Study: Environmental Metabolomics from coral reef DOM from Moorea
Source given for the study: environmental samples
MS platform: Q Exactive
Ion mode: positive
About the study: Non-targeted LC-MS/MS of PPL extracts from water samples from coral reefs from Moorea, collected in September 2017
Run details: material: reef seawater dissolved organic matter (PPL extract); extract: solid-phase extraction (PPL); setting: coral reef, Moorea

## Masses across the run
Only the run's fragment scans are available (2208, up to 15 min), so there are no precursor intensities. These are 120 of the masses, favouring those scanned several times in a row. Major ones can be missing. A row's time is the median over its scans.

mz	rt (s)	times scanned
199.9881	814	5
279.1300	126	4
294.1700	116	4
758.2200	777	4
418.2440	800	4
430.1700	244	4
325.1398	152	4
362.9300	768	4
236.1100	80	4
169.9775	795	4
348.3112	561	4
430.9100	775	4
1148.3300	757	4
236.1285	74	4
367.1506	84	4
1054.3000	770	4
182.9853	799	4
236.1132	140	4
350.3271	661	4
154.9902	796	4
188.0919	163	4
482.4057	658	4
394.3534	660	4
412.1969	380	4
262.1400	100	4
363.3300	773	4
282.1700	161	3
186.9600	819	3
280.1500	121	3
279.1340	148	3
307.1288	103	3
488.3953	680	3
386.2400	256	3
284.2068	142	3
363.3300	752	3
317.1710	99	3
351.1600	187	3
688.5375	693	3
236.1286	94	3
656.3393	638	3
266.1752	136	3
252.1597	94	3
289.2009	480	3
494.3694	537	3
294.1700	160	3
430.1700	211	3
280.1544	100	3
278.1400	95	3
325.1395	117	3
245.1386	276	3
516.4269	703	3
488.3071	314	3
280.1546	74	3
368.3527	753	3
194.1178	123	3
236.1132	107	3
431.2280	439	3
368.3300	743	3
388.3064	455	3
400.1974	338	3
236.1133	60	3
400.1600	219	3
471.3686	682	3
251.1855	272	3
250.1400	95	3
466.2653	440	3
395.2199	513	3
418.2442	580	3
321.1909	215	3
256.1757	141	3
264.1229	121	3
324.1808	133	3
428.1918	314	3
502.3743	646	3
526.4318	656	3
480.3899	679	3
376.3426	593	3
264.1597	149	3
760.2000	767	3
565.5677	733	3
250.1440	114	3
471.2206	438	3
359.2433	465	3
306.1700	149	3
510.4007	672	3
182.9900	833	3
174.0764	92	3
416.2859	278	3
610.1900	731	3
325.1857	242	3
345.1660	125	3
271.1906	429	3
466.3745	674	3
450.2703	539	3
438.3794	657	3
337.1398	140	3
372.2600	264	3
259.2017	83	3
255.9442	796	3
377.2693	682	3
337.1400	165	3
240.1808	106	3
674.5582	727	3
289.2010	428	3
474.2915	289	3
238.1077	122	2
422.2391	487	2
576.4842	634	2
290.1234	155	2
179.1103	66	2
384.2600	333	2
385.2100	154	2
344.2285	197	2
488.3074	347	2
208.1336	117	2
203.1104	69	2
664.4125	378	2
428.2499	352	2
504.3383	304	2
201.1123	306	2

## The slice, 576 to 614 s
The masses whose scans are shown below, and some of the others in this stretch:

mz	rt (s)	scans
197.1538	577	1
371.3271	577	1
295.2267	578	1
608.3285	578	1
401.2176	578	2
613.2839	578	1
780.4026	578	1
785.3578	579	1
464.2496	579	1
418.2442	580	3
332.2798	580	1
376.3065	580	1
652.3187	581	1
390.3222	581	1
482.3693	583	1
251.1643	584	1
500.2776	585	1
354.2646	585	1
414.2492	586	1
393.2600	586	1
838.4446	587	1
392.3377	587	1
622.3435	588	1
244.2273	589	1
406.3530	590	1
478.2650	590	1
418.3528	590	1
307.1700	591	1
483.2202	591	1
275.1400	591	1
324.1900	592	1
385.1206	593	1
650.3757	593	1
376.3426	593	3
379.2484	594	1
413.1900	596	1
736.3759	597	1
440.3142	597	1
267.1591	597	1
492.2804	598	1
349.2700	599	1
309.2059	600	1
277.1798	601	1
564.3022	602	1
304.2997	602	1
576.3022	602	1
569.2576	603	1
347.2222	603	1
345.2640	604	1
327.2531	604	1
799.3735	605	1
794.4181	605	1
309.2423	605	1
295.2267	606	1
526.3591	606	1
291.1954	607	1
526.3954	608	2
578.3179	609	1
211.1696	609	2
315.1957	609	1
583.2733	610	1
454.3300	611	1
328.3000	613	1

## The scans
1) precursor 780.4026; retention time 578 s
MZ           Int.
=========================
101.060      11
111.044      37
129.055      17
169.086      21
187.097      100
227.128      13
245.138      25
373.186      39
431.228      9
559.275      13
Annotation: C36H62NO17+; most likely C36H58O17 as [M+NH4]+. No structure assigned.
Peak formulas, by exact mass: 101.060 = C5H9O2+; 111.044 = C6H7O2+; 129.055 = C6H9O3+; 169.086 = C9H13O3+; 187.097 = C9H15O4+; 227.128 = C12H19O4+; 245.138 = C12H21O5+; 373.186 = C18H29O8+; 431.228 = C21H35O9+; 559.275 = C27H43O12+

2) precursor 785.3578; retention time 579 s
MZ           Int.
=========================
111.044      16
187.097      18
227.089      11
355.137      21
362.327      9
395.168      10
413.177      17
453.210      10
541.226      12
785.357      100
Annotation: Comes out with scan 1, and the two masses fit one molecule, C36H58O17, as [M+NH4]+ there and [M+Na]+ here. That would make the ion C36H58NaO17+.
Peak formulas, by exact mass: 111.044 = C6H7O2+; 187.097 = C9H15O4+; 227.089 = C9H16NaO5+; 355.137 = C15H24NaO8+; 395.168 = C18H28NaO8+; 453.210 = C21H34NaO9+; 541.226 = C24H38NaO12+; 785.357 = C36H58NaO17+ (precursor)

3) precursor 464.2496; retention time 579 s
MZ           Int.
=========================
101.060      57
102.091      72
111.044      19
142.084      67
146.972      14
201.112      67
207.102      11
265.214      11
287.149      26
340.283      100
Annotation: Tentative composition C21H38NO10+. This ion alone may not settle the call.
Peak formulas, by exact mass: 101.060 = C5H9O2+; 111.044 = C6H7O2+; 201.112 = C10H17O4+; 207.102 = C12H15O3+; 287.149 = C14H23O6+

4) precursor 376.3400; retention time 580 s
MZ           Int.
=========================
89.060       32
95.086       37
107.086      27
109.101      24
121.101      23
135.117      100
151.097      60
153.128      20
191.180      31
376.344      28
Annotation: Small ions: 153.128 C10H17O+, 151.097 C6H15O4+, 135.117 C10H15+, 121.101 C9H13+, 109.101 C8H13+, 107.086 C8H11+, 95.086 C7H11+, 89.060 C4H9O2+. Often a marker: 89.060 (polyethylene glycol unit); isomers are possible. No formula scored well. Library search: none.

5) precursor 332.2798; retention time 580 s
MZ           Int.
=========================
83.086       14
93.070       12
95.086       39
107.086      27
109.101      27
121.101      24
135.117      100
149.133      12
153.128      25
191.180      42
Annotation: C18H38NO4+; most likely C18H34O4 as [M+NH4]+. No structure assigned.
Peak formulas, by exact mass: 83.086 = C6H11+; 93.070 = C7H9+; 95.086 = C7H11+; 107.086 = C8H11+; 109.101 = C8H13+; 121.101 = C9H13+; 135.117 = C10H15+; 149.133 = C11H17+; 153.128 = C10H17O+
Possible structures for C18H34O4 [M+NH4]+ (probability): CC(C)CC(C)(C#CC(C)(CC(C)C)OCCO)OCCO (0.29); something else (0.71)

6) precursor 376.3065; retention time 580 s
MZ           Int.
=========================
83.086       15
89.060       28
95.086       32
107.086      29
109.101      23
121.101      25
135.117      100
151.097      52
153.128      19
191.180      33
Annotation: C20H42NO5+; most likely C20H38O5 as [M+NH4]+. No structure assigned.
Peak formulas, by exact mass: 83.086 = C6H11+; 95.086 = C7H11+; 107.086 = C8H11+; 109.101 = C8H13+; 121.101 = C9H13+; 135.117 = C10H15+; 151.097 = C6H15O4+; 153.128 = C10H17O+; 191.180 = C14H23+

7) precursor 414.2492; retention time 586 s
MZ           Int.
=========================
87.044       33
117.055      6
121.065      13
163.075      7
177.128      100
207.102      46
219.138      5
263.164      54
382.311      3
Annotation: C21H36NO7+; most likely C21H32O7 as [M+NH4]+. No structure assigned. Class: Benzene and substituted derivatives.
Peak formulas, by exact mass: 87.044 = C4H7O2+; 117.055 = C5H9O3+; 121.065 = C8H9O+; 163.075 = C10H11O2+; 177.128 = C12H17O+; 207.102 = C12H15O3+; 219.138 = C14H19O2+; 263.164 = C16H23O3+

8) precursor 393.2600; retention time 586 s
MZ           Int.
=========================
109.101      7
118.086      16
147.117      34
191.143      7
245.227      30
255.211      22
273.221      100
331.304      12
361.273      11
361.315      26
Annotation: Small ions: 147.117 C11H15+, 118.086 C5H12NO2+, 109.101 C8H13+. No formula scored well. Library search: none.

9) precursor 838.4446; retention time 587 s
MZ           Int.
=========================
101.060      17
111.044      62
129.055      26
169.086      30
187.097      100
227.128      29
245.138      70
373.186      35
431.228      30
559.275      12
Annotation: C39H68NO18+; most likely C39H64O18 as [M+NH4]+. No structure assigned.
Peak formulas, by exact mass: 101.060 = C5H9O2+; 111.044 = C6H7O2+; 129.055 = C6H9O3+; 169.086 = C9H13O3+; 187.097 = C9H15O4+; 227.128 = C12H19O4+; 245.138 = C12H21O5+; 373.186 = C18H29O8+; 431.228 = C21H35O9+; 559.275 = C27H43O12+

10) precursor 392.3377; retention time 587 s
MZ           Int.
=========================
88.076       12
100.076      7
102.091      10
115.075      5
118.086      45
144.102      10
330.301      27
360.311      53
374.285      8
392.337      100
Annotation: Tentative composition C21H46NO5+.
Peak formulas, by exact mass: 88.076 = C4H10NO+; 100.076 = C5H10NO+; 102.091 = C5H12NO+; 115.075 = C6H11O2+; 118.086 = C5H12NO2+; 144.102 = C7H14NO2+; 330.301 = C19H40NO3+ loss of C2H6O2; 360.311 = C20H42NO4+ loss of CH4O; 392.337 = C21H46NO5+ (precursor)

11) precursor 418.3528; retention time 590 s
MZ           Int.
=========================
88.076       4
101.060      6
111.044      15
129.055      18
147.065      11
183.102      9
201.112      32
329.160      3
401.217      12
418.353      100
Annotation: Tentative formulas, best first: C23H48NO5+, score 0.53. Under C23H48NO5+: assigned ions: 201.112 C10H17O4+, 183.102 C10H15O3+, 147.065 C6H11O4+, 129.055 C6H9O3+, 111.044 C6H7O2+, 101.060 C5H9O2+. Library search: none.

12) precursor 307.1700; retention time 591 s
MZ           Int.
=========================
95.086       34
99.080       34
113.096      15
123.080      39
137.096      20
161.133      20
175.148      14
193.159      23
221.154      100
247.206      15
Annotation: Tentative formulas, best first: C21H23O2+, score 0.64. Under C21H23O2+: assigned product ions: 175.148 C13H19+, 161.133 C12H17+, 137.096 C9H13O+, 123.080 C8H11O+, 113.096 C7H13O+, 99.080 C6H11O+, 95.086 C7H11+. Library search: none.

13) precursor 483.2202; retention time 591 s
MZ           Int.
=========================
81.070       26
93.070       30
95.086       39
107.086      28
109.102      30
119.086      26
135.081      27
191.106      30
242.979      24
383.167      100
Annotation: Small ions: 135.081 C9H11O+, 119.086 C9H11+, 109.102 C8H13+, 107.086 C8H11+, 95.086 C7H11+, 93.070 C7H9+, 81.070 C6H9+. Tentative formulas, best first: C22H36NaO10+, score 0.25. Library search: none.

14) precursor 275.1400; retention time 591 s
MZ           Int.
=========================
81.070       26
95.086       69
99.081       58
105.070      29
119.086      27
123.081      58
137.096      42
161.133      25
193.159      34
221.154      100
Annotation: Small ions: 161.133 C12H17+, 137.096 C9H13O+, 123.081 C8H11O+, 119.086 C9H11+, 105.070 C8H9+, 99.081 C6H11O+, 95.086 C7H11+, 81.070 C6H9+. No formula scored well. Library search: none.

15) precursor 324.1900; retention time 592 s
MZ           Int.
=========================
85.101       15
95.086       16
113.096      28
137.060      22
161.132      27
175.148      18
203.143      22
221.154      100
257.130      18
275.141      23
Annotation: Small ions: 161.132 C12H17+, 113.096 C7H13O+, 95.086 C7H11+, 85.101 C6H13+. No formula scored well. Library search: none.

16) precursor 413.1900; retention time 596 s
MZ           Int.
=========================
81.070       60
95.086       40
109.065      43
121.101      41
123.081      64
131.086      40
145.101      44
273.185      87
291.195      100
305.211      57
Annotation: Small ions: 145.101 C11H13+, 131.086 C10H11+, 123.081 C8H11O+, 121.101 C9H13+, 109.065 C7H9O+, 95.086 C7H11+, 81.070 C6H9+. No formula scored well. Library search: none.

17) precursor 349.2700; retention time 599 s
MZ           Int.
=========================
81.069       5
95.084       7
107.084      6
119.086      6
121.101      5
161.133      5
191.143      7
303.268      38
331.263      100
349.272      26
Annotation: Small ions: 121.101 C9H13+, 119.086 C9H11+. No formula scored well. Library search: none.

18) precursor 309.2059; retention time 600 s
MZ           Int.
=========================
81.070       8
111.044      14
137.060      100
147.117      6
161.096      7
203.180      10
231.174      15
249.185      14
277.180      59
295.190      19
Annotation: C18H29O4+; most likely C18H28O4 as [M+H]+. No structure assigned.
Peak formulas, by exact mass: 81.070 = C6H9+; 111.044 = C6H7O2+; 137.060 = C8H9O2+; 147.117 = C11H15+; 161.096 = C11H13O+; 203.180 = C15H23+; 231.174 = C16H23O+ loss of C2H6O3; 249.185 = C16H25O2+ loss of C2H4O2; 277.180 = C17H25O3+ loss of CH4O; 295.190 = C17H27O4+ loss of CH2

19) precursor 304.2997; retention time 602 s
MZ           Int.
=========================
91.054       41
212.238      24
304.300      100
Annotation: Benzododecinium, CCCCCCCCCCCC[N+](C)(C)Cc1ccccc1 or a close isomer (C21H38N, [M]+). Class: Benzene and substituted derivatives.
Peak formulas, by exact mass: 91.054 = C7H7+; 212.238 = C14H30N+ loss of C7H8; 304.300 = C21H38N+ (precursor)

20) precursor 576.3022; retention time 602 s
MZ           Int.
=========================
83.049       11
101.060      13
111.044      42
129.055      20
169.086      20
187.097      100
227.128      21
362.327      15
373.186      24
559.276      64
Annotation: C27H46NO12+; most likely C27H42O12 as [M+NH4]+. No structure assigned.
Peak formulas, by exact mass: 83.049 = C5H7O+; 101.060 = C5H9O2+; 111.044 = C6H7O2+; 129.055 = C6H9O3+; 169.086 = C9H13O3+; 187.097 = C9H15O4+; 227.128 = C12H19O4+; 373.186 = C18H29O8+; 559.276 = C27H43O12+ loss of NH3

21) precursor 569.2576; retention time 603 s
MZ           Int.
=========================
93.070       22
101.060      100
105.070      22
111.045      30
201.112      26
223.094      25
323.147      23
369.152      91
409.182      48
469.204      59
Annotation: Small ions: 111.045 C6H7O2+, 105.070 C8H9+, 101.060 C5H9O2+, 93.070 C7H9+. Tentative formulas, best first: C26H42NaO12+, score 0.24. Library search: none.

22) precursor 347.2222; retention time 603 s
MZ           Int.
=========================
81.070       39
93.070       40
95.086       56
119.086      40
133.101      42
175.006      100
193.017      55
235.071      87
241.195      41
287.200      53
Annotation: C21H31O4+; most likely C21H30O4 as [M+H]+. No structure assigned.
Peak formulas, by exact mass: 81.070 = C6H9+; 93.070 = C7H9+; 95.086 = C7H11+; 119.086 = C9H11+; 133.101 = C10H13+; 241.195 = C18H25+; 287.200 = C19H27O2+ loss of C2H4O2

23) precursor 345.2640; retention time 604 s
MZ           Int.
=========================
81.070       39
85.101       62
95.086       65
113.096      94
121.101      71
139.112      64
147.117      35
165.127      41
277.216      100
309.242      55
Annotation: Tentatively the lipid FA 18:1;O3 methyl ester (C19H36O5, [M+H]+).
Peak formulas, by exact mass: 81.070 = C6H9+; 85.101 = C6H13+; 95.086 = C7H11+; 113.096 = C7H13O+; 121.101 = C9H13+; 139.112 = C9H15O+; 147.117 = C11H15+; 165.127 = C11H17O+; 277.216 = C18H29O2+; 309.242 = C19H33O3+ loss of 2 H2O

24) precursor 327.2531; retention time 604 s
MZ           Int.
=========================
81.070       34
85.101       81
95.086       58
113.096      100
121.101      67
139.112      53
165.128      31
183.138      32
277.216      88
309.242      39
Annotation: Elutes with scan 23, and the two masses fit one molecule, C19H36O5, as [M+H]+ there and [M+H-H2O]+ here. The ion is then C19H35O4+.
Peak formulas, by exact mass: 81.070 = C6H9+; 85.101 = C6H13+; 95.086 = C7H11+; 113.096 = C7H13O+; 121.101 = C9H13+; 139.112 = C9H15O+; 165.128 = C11H17O+; 183.138 = C11H19O2+; 277.216 = C18H29O2+; 309.242 = C19H33O3+ loss of H2O

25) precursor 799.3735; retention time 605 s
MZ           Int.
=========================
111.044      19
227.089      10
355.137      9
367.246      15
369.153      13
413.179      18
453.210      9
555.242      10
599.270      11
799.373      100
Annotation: C37H60NaO17+; most likely C37H60O17 as [M+Na]+. No structure assigned.
Peak formulas, by exact mass: 111.044 = C6H7O2+; 227.089 = C9H16NaO5+; 355.137 = C15H24NaO8+; 367.246 = C19H36NaO5+; 369.153 = C16H26NaO8+; 413.179 = C18H30NaO9+; 453.210 = C21H34NaO9+; 555.242 = C25H40NaO12+; 799.373 = C37H60NaO17+ (precursor)

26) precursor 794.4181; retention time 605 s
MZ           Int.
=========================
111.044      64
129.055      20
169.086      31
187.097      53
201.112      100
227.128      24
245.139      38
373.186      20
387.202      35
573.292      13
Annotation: Elutes with scan 25, and the two masses fit one molecule, C37H60O17, as [M+Na]+ there and [M+NH4]+ here. The ion is then C37H64NO17+.
Peak formulas, by exact mass: 111.044 = C6H7O2+; 129.055 = C6H9O3+; 169.086 = C9H13O3+; 187.097 = C9H15O4+; 201.112 = C10H17O4+; 227.128 = C12H19O4+; 245.139 = C12H21O5+; 373.186 = C18H29O8+; 387.202 = C19H31O8+; 573.292 = C28H45O12+

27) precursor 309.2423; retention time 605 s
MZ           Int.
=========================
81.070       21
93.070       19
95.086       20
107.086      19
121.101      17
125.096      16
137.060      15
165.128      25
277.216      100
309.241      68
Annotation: Appears at about the same time as scan 23, and together they fit one molecule, C19H36O5, as [M+H]+ there and [M+H-2H2O]+ here. The ion is then C19H33O3+.
Peak formulas, by exact mass: 81.070 = C6H9+; 93.070 = C7H9+; 95.086 = C7H11+; 107.086 = C8H11+; 121.101 = C9H13+; 125.096 = C8H13O+; 137.060 = C8H9O2+; 165.128 = C11H17O+; 277.216 = C18H29O2+ loss of CH4O; 309.241 = C19H33O3+ (precursor)

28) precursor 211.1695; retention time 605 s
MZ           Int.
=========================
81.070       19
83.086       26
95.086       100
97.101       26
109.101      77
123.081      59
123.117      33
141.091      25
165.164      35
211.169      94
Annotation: C13H23O2+; most likely C13H22O2 as [M+H]+. No structure assigned.
Peak formulas, by exact mass: 81.070 = C6H9+; 83.086 = C6H11+; 95.086 = C7H11+; 97.101 = C7H13+; 109.101 = C8H13+; 123.081 = C8H11O+ loss of C5H12O; 123.117 = C9H15+ loss of C4H8O2; 141.091 = C8H13O2+ loss of C5H10; 165.164 = C12H21+ loss of CH2O2; 211.169 = C13H23O2+ (precursor)

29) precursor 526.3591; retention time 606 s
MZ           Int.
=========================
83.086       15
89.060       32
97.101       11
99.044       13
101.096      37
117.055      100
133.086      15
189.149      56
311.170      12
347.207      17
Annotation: C25H52NO10+; most likely C25H48O10 as [M+NH4]+. No structure assigned.
Peak formulas, by exact mass: 83.086 = C6H11+; 89.060 = C4H9O2+; 97.101 = C7H13+; 99.044 = C5H7O2+; 101.096 = C6H13O+; 117.055 = C5H9O3+; 133.086 = C6H13O3+; 189.149 = C10H21O3+; 311.170 = C13H27O8+
Possible structures for C25H48O10 [M+NH4]+ (probability): bis[2-[2-(2-butoxyethoxy)ethoxy]ethyl] pentanedioate, CCCCOCCOCCOCCOC(=O)CCCC(=O)OCCOCCOCCOCCCC (0.18); something else (0.82)

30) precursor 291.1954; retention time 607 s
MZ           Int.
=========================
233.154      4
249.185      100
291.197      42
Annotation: The ion is C18H27O3+.
Peak formulas, by exact mass: 249.185 = C16H25O2+ loss of C2H2O; 291.197 = C18H27O3+ (precursor)

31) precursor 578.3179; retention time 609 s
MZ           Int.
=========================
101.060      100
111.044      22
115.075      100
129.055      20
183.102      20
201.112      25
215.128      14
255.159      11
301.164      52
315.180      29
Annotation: C27H48NO12+; most likely C27H44O12 as [M+NH4]+. No structure assigned. Class: Carboxylic acids and derivatives.
Peak formulas, by exact mass: 101.060 = C5H9O2+; 111.044 = C6H7O2+; 115.075 = C6H11O2+; 129.055 = C6H9O3+; 183.102 = C10H15O3+; 201.112 = C10H17O4+; 215.128 = C11H19O4+; 255.159 = C14H23O4+; 301.164 = C15H25O6+; 315.180 = C16H27O6+

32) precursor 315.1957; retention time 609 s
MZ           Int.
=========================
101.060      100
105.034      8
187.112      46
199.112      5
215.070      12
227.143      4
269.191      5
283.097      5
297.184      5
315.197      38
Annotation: The ion is C20H27O3+. Class: Prenol lipids.
Peak formulas, by exact mass: 101.060 = C5H9O2+; 105.034 = C7H5O+; 187.112 = C13H15O+; 199.112 = C14H15O+; 215.070 = C13H11O3+; 227.143 = C16H19O+ loss of C4H8O2; 297.184 = C20H25O2+ loss of H2O; 315.197 = C20H27O3+ (precursor)

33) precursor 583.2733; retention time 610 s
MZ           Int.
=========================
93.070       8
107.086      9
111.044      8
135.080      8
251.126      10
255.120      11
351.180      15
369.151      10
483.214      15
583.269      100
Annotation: Appears at about the same time as scan 31, and the two masses fit one molecule, C27H44O12, as [M+NH4]+ there and [M+Na]+ here. From this scan alone: Small ions: 135.080 C9H11O+, 111.044 C6H7O2+, 107.086 C8H11+, 93.070 C7H9+. No formula scored well. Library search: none.

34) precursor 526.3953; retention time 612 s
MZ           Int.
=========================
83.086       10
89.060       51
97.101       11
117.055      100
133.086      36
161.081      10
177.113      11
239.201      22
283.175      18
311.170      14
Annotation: C26H56NO9+; most likely C26H52O9 as [M+NH4]+. No structure assigned.
Peak formulas, by exact mass: 83.086 = C6H11+; 89.060 = C4H9O2+; 97.101 = C7H13+; 117.055 = C5H9O3+; 133.086 = C6H13O3+; 161.081 = C7H13O4+; 177.113 = C8H17O4+; 239.201 = C15H27O2+; 283.175 = C12H27O7+; 311.170 = C13H27O8+

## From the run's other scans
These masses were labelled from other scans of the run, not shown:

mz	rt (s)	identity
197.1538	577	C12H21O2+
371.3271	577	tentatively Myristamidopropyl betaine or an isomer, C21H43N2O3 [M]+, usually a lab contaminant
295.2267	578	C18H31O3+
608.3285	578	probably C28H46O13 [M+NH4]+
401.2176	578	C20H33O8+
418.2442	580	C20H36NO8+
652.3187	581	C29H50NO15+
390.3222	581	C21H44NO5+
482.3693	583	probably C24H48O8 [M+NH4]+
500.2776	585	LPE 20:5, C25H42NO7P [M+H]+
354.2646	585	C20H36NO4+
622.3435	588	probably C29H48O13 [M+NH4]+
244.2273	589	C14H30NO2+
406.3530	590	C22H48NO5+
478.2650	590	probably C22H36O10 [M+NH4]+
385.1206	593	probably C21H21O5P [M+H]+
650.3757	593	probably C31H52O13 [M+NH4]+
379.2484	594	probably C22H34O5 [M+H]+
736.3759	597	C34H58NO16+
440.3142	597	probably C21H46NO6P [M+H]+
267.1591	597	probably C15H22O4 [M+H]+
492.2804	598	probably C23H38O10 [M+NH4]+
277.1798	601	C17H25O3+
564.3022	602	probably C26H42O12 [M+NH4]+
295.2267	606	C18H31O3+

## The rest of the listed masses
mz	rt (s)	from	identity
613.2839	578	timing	probably [M+Na]+ of the molecule that gives 608.3285 (C28H46O13)
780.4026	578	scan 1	probably C36H58O17 [M+NH4]+
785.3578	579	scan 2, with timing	probably [M+Na]+ of the molecule that gives 780.4026 (C36H58O17)
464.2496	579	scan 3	tentatively C21H38NO10+
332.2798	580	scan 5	probably C18H34O4 [M+NH4]+
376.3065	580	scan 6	probably C20H38O5 [M+NH4]+
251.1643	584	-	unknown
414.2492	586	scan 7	probably C21H32O7 [M+NH4]+
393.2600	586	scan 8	unknown
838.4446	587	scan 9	probably C39H64O18 [M+NH4]+
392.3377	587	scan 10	tentatively C21H46NO5+
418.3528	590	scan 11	unknown
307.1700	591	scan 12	unknown
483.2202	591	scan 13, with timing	probably [M+Na]+ of the molecule that gives 478.2650 (C22H36O10)
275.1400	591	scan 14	unknown
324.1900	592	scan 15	unknown
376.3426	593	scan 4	unknown
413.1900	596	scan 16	unknown
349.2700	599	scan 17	unknown
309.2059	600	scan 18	probably C18H28O4 [M+H]+
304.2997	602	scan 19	Benzododecinium or an isomer, C21H38N [M]+, usually a lab contaminant
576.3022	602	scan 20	probably C27H42O12 [M+NH4]+
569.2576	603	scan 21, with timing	probably [M+Na]+ of the molecule that gives 564.3022 (C26H42O12)
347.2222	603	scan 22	probably C21H30O4 [M+H]+
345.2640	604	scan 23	tentatively FA 18:1;O3 methyl ester, C19H36O5 [M+H]+
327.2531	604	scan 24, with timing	probably [M+H-H2O]+ of the molecule that gives 345.2640 (tentatively FA 18:1;O3 methyl ester)
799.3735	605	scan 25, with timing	probably [M+Na]+ of the molecule that gives 794.4181 (C37H60O17)
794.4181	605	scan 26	probably C37H60O17 [M+NH4]+
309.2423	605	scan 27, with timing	probably [M+H-2H2O]+ of the molecule that gives 345.2640 (tentatively FA 18:1;O3 methyl ester)
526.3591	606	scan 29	probably C25H48O10 [M+NH4]+
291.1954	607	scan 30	C18H27O3+
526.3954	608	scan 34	probably C26H52O9 [M+NH4]+
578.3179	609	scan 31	probably C27H44O12 [M+NH4]+
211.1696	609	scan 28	probably C13H22O2 [M+H]+
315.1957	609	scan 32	C20H27O3+
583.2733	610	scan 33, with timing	probably [M+Na]+ of the molecule that gives 578.3179 (C27H44O12)
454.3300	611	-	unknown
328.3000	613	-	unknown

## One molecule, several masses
- At 578 s, 2 masses probably come from one molecule, C28H46O13: 608.3285 [M+NH4]+ and 613.2839 [M+Na]+.
- At 578 s, 2 masses probably come from one molecule, C36H58O17: 780.4026 [M+NH4]+ and 785.3578 [M+Na]+.
- At 590 s, 2 masses probably come from one molecule, C22H36O10: 478.2650 [M+NH4]+ and 483.2202 [M+Na]+.
- At 602 s, 2 masses probably come from one molecule, C26H42O12: 564.3022 [M+NH4]+ and 569.2576 [M+Na]+.
- At 604 s, 3 masses probably come from one molecule, tentatively FA 18:1;O3 methyl ester (C19H36O5): 345.2640 [M+H]+, 327.2531 [M+H-H2O]+ and 309.2423 [M+H-2H2O]+.
- At 605 s, 2 masses probably come from one molecule, C37H60O17: 794.4181 [M+NH4]+ and 799.3735 [M+Na]+.
- At 609 s, 2 masses probably come from one molecule, C27H44O12: 578.3179 [M+NH4]+ and 583.2733 [M+Na]+.